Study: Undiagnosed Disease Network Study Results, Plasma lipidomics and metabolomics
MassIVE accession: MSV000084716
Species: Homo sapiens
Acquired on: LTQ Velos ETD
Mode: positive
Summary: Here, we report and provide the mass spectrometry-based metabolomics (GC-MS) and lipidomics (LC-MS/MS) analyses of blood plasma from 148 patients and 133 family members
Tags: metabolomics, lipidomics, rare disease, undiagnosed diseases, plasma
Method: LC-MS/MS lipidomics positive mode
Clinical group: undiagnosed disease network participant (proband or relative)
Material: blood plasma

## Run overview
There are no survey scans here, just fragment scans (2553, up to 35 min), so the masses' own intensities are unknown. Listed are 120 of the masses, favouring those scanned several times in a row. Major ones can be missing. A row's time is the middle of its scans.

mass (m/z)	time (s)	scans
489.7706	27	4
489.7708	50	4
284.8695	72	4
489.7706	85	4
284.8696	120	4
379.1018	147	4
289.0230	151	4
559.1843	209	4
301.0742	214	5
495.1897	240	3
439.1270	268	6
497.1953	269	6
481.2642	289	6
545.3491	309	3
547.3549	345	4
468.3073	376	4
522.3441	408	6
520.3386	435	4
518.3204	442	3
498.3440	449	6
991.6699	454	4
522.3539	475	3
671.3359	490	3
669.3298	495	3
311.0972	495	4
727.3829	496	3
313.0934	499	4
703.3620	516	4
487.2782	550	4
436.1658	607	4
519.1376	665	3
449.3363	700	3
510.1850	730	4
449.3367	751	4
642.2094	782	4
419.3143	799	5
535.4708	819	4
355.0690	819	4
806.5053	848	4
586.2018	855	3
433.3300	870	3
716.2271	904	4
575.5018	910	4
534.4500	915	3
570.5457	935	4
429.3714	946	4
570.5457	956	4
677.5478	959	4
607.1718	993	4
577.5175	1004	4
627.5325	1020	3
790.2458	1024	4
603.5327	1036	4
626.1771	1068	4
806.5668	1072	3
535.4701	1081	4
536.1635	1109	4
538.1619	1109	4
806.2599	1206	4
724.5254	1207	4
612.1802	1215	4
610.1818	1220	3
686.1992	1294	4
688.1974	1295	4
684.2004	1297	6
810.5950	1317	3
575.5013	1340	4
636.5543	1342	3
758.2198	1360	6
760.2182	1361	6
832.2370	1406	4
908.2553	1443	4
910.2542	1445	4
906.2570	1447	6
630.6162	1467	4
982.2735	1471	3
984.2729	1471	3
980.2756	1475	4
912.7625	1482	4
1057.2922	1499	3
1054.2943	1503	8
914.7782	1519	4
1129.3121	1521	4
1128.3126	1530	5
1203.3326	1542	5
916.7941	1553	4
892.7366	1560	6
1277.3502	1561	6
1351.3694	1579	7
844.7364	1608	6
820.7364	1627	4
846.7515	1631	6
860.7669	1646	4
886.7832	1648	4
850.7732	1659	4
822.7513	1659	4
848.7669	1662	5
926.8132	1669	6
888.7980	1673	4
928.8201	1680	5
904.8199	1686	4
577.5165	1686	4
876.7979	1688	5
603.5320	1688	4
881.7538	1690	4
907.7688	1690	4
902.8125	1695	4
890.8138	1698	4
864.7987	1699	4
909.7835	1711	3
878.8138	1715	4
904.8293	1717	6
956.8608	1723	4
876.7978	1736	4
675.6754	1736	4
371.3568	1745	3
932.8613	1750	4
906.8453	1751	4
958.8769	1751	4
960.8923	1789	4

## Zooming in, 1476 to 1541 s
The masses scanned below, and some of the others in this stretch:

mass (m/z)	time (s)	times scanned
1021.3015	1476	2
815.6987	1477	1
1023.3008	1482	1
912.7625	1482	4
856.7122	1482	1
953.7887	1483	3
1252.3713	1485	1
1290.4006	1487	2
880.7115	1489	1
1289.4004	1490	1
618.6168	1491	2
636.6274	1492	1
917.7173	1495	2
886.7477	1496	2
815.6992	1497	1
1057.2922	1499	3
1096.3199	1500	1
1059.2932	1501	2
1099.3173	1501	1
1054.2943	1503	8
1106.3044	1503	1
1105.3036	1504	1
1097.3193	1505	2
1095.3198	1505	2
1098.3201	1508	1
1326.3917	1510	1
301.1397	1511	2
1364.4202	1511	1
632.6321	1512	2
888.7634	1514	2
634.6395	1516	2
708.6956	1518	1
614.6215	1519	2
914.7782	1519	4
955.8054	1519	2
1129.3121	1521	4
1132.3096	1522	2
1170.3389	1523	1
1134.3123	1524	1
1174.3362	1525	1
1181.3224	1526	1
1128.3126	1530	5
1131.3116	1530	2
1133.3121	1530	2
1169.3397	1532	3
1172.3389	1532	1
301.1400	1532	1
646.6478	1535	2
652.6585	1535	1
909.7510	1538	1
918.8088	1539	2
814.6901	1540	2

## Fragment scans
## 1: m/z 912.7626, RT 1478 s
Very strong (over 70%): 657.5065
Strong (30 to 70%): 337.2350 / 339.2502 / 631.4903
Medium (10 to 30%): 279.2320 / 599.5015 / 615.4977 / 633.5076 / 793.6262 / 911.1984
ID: Tentative composition C57H102NO7+.
Peaks:
- m/z 279.2320 C18H31O2+
- m/z 599.5015 C39H67O4+
- m/z 615.4977 C39H67O5+
- m/z 631.4903 C39H67O6+
- m/z 633.5076 C39H69O6+
- m/z 657.5065 C41H69O6+
Possible structures for C57H98O7 [M+NH4]+ (probability):
- 13% CCCCCCCC=CCC=CCCCCCCCCCCCC(=O)OCC1OC(OC2CCC3(C)C(=CCC4C3CCC3(C)C(C(C)CCCC(C)C)CCC43)C2)C(O)C(O)C1O
- 5% CCCCCC=CCC=CCCCCCCCCCCCC(=O)OCC1OC(OC2CCC3(C)C(=CCC4C3CCC3(C)C(C(C)CCC(CC)C(C)C)CCC43)C2)C(O)C(O)C1O
- 3% CCCCCCCCC=CCCCCCCCCCCCC(=O)OCC1OC(OC2CCC3(C)C(=CCC4C3CCC3(C)C(C(C)C=CC(CC)C(C)C)CCC43)C2)C(O)C(O)C1O
- 79% none of these

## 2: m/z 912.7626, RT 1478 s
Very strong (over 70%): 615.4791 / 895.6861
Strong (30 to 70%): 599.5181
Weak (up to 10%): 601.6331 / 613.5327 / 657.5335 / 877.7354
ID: Tentative composition C57H102NO7+. This scan alone may not settle the call. Much of the strong signal is not assigned to this ion.

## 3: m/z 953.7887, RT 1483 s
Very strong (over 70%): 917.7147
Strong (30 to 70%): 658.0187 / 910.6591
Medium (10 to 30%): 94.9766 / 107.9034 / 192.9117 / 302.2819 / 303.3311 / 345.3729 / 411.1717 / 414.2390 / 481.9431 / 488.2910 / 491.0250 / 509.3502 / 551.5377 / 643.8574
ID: Tentative composition C59H105N2O7+. This ion alone may not settle the call.

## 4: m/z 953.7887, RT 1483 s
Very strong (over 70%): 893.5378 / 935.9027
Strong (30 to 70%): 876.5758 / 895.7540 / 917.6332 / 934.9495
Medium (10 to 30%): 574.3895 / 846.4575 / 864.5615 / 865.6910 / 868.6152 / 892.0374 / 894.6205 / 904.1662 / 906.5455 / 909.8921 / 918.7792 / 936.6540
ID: Tentative composition C59H105N2O7+. This ion alone may not settle the call.

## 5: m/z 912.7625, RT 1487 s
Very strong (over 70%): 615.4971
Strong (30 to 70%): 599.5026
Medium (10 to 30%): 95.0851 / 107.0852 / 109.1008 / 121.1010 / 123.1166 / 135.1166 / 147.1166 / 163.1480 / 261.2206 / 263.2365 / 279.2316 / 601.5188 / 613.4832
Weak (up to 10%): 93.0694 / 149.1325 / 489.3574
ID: Tentative composition C57H102NO7+.
Peaks:
- m/z 93.0694 C7H9+
- m/z 95.0851 C7H11+
- m/z 107.0852 C8H11+
- m/z 109.1008 C8H13+
- m/z 121.1010 C9H13+
- m/z 123.1166 C9H15+
- m/z 135.1166 C10H15+
- m/z 147.1166 C11H15+
- m/z 149.1325 C11H17+
- m/z 163.1480 C12H19+
- m/z 261.2206 C18H29O+
- m/z 263.2365 C18H31O+
- m/z 279.2316 C18H31O2+
- m/z 489.3574 C30H49O5+
- m/z 599.5026 C39H67O4+
- m/z 601.5188 C39H69O4+
- m/z 613.4832 C39H65O5+
- m/z 615.4971 C39H67O5+

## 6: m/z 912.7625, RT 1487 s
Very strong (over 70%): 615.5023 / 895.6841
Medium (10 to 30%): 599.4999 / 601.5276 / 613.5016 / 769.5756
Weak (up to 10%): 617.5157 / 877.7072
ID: Tentative composition C57H102NO7+. This scan alone may not settle the call.

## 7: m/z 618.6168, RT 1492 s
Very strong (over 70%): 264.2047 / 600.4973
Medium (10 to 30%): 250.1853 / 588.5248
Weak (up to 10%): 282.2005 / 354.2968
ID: The ion is C41H80NO2+. This scan alone may not settle the call. Much of the strong signal is not assigned to this ion.

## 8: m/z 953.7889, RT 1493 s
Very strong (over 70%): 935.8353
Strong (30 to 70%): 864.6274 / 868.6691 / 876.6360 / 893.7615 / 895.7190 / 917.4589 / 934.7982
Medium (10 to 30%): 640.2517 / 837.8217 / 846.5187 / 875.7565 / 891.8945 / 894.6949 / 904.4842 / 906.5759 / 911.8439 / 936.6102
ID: Tentative composition C59H105N2O7+. This ion alone may not settle the call.

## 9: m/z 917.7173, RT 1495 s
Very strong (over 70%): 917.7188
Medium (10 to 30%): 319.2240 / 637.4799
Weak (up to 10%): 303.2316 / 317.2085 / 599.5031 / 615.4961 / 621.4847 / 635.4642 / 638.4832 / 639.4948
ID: Tentative composition C57H98NaO7+.
Peaks:
- m/z 317.2085 C18H30NaO3+
- m/z 319.2240 C18H32NaO3+
- m/z 599.5031 C39H67O4+
- m/z 917.7188 precursor

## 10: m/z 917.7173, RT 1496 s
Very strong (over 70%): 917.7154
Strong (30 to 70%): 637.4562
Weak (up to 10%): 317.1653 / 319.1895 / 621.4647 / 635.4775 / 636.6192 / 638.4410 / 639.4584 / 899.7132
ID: Tentative composition C57H98NaO7+. This scan alone may not settle the call.

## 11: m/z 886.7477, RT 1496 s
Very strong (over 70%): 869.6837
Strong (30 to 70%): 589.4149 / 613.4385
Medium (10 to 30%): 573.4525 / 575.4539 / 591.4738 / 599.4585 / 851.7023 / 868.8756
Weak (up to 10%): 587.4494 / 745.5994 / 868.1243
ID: Tentative composition C55H100NO7+. This scan alone may not settle the call. Much of the strong signal is not assigned to this ion.

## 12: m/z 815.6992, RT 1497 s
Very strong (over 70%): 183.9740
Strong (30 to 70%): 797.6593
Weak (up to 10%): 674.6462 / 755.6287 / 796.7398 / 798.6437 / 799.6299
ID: The ion is C47H96N2O6P+. This scan alone may not settle the call.

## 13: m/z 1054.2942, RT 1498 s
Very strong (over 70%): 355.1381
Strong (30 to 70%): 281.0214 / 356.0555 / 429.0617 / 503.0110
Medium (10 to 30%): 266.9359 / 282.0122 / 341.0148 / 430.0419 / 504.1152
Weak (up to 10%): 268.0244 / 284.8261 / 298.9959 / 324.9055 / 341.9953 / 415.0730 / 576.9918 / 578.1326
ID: Reads as siloxane background ion. This scan alone may not settle the call.

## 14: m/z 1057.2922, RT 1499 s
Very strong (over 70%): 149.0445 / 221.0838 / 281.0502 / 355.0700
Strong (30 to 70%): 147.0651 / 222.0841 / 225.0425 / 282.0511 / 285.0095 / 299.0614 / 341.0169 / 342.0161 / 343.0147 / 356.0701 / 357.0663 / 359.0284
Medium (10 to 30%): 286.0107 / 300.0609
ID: Small ions: 149.0445 C5H9O5+, 147.0651 C6H11O4+.

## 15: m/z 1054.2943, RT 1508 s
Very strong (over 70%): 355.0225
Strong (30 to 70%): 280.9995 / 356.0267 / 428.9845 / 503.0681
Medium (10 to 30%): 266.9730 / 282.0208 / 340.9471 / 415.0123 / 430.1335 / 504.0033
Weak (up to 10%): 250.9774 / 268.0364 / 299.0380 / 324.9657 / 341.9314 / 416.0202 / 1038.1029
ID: Reads as siloxane background ion. This scan alone may not settle the call.

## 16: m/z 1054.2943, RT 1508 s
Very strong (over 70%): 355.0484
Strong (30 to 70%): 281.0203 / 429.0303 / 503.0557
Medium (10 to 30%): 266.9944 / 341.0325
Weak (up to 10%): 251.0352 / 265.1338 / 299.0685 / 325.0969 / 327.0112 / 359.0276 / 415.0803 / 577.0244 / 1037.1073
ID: Reads as siloxane background ion. This scan alone may not settle the call.

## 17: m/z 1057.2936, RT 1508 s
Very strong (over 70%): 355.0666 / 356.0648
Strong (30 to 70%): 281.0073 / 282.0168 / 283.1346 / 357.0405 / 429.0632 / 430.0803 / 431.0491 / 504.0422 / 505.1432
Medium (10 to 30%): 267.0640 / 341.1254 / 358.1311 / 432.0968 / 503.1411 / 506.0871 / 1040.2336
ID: Reads as siloxane background ion. This scan alone may not settle the call.

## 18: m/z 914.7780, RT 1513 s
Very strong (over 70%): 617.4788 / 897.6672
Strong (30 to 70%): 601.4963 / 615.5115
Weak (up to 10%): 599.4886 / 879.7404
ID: The ion is C57H104NO7+. This scan alone may not settle the call.

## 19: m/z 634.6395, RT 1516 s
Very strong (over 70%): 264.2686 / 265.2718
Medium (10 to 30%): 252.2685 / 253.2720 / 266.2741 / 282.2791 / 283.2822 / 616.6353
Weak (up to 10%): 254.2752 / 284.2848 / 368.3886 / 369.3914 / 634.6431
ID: Tentative composition C42H82NO2+. What was isolated is the M+2 isotope of that ion.

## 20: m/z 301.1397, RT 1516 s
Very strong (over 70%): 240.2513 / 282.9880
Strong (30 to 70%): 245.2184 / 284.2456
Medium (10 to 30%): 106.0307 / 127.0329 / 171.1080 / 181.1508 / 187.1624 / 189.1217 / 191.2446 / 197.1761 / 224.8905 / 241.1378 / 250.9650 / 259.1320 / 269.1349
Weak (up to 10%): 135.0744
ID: Tentative composition C16H22NaO4+. This scan alone may not settle the call.

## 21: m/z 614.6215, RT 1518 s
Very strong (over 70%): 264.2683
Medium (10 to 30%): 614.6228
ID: Tentatively the lipid Cer 42:1;O2 (C42H83NO3, [M+H-2H2O]+).
Peaks:
- m/z 264.2683 C18H34N+
- m/z 614.6228 precursor

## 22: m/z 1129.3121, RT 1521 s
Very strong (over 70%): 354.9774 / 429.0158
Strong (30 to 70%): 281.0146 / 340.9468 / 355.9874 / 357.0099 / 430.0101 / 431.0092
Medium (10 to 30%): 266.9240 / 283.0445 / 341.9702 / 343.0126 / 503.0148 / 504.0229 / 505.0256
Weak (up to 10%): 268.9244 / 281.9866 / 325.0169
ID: Reads as siloxane background ion. This scan alone may not settle the call.

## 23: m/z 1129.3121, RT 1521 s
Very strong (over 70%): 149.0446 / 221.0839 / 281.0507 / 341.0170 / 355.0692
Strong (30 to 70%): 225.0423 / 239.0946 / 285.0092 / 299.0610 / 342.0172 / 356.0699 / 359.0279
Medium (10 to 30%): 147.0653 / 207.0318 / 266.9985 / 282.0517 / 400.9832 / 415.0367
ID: Small ions: 149.0446 C5H9O5+, 147.0653 C6H11O4+.

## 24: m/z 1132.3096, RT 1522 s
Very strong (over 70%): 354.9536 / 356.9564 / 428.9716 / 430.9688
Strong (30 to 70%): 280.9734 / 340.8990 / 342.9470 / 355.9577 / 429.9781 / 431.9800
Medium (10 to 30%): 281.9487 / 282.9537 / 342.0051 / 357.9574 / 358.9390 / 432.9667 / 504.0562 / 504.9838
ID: Reads as siloxane background ion. This scan alone may not settle the call.

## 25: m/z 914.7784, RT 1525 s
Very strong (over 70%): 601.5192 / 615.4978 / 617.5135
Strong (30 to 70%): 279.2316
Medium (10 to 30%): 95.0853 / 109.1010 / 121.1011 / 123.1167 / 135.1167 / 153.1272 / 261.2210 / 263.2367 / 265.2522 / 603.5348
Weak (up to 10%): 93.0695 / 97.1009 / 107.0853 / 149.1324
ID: Tentative composition C57H104NO7+.
Peaks:
- m/z 93.0695 C7H9+
- m/z 95.0853 C7H11+
- m/z 97.1009 C7H13+
- m/z 107.0853 C8H11+
- m/z 109.1010 C8H13+
- m/z 121.1011 C9H13+
- m/z 123.1167 C9H15+
- m/z 135.1167 C10H15+
- m/z 149.1324 C11H17+
- m/z 153.1272 C10H17O+
- m/z 261.2210 C18H29O+
- m/z 263.2367 C18H31O+
- m/z 265.2522 C18H33O+
- m/z 279.2316 C18H31O2+
- m/z 601.5192 C39H69O4+
- m/z 603.5348 C39H71O4+
- m/z 615.4978 C39H67O5+
- m/z 617.5135 C39H69O5+

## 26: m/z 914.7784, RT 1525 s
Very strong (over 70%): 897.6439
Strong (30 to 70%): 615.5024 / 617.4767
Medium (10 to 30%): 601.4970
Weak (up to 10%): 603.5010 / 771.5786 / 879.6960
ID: The ion is C57H104NO7+. This scan alone may not settle the call.

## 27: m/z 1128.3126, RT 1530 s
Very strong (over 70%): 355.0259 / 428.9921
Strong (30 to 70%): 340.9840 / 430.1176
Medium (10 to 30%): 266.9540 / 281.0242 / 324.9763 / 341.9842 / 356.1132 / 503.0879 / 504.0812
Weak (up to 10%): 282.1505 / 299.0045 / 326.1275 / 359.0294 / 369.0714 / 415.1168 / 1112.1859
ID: Reads as siloxane background ion. This scan alone may not settle the call.

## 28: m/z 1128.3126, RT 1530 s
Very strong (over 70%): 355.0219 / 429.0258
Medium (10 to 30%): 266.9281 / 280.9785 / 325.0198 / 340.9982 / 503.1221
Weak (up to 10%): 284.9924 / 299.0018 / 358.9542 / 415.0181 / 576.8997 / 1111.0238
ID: Reads as siloxane background ion. This scan alone may not settle the call.

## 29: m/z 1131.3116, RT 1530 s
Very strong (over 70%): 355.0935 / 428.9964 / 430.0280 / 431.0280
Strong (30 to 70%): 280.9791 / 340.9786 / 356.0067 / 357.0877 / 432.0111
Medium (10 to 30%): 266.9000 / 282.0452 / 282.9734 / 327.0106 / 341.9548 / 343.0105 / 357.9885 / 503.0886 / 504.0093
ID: Reads as siloxane background ion. This scan alone may not settle the call.

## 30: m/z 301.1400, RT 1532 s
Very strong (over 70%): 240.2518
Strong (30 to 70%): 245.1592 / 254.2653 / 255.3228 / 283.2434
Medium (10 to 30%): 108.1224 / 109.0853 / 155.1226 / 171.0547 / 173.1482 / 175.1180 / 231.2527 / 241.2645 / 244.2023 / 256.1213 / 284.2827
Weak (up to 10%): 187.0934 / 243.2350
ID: Tentative composition C16H22NaO4+. This scan alone may not settle the call.

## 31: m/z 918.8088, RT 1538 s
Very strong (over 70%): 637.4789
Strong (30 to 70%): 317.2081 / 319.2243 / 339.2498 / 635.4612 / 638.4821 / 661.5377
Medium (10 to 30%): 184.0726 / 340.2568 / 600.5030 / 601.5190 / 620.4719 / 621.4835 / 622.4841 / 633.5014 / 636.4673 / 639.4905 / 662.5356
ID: Tentative composition C57H108NO7+. The call may need more than this one scan.

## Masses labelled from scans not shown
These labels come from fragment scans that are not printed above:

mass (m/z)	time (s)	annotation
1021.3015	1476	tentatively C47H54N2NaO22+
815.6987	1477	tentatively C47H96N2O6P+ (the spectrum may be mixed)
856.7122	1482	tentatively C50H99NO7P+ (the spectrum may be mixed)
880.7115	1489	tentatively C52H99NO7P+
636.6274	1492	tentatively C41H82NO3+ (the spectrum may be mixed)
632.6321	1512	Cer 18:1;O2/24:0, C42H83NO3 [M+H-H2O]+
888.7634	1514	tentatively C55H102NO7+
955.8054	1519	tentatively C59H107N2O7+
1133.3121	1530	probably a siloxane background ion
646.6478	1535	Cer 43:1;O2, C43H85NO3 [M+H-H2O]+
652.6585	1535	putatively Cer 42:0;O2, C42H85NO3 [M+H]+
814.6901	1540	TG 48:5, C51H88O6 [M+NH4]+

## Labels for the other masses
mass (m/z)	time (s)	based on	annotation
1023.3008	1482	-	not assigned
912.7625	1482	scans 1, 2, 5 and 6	tentatively C57H102NO7+
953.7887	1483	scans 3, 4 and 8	tentatively C59H105N2O7+
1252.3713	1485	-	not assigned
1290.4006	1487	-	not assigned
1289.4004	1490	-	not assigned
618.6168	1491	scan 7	probably C41H80NO2+ (the spectrum may be mixed)
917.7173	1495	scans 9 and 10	tentatively C57H98NaO7+
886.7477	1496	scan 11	tentatively C55H100NO7+ (the spectrum may be mixed)
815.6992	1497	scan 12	probably C47H96N2O6P+
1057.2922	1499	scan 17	probably a siloxane background ion
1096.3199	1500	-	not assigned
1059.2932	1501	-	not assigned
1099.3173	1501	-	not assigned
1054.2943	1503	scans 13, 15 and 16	probably a siloxane background ion
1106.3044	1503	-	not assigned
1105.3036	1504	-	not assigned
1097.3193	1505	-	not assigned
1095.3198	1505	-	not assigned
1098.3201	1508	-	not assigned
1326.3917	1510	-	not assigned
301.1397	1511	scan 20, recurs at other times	tentatively C16H22NaO4+ (perhaps background, or a peak's tail)
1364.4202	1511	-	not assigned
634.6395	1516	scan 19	perhaps an isotope peak of C42H82NO2+
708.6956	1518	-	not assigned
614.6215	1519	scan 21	tentatively Cer 42:1;O2, C42H83NO3 [M+H-2H2O]+
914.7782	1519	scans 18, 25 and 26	probably C57H104NO7+
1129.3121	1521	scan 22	probably a siloxane background ion
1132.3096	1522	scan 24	probably a siloxane background ion
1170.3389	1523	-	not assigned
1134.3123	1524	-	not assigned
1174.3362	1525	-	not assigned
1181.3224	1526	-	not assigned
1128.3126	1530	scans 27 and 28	probably a siloxane background ion
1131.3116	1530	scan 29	probably a siloxane background ion
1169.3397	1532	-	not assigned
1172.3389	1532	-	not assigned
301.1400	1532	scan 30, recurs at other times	tentatively C16H22NaO4+ (perhaps background, or a peak's tail)
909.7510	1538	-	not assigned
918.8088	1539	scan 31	tentatively C57H108NO7+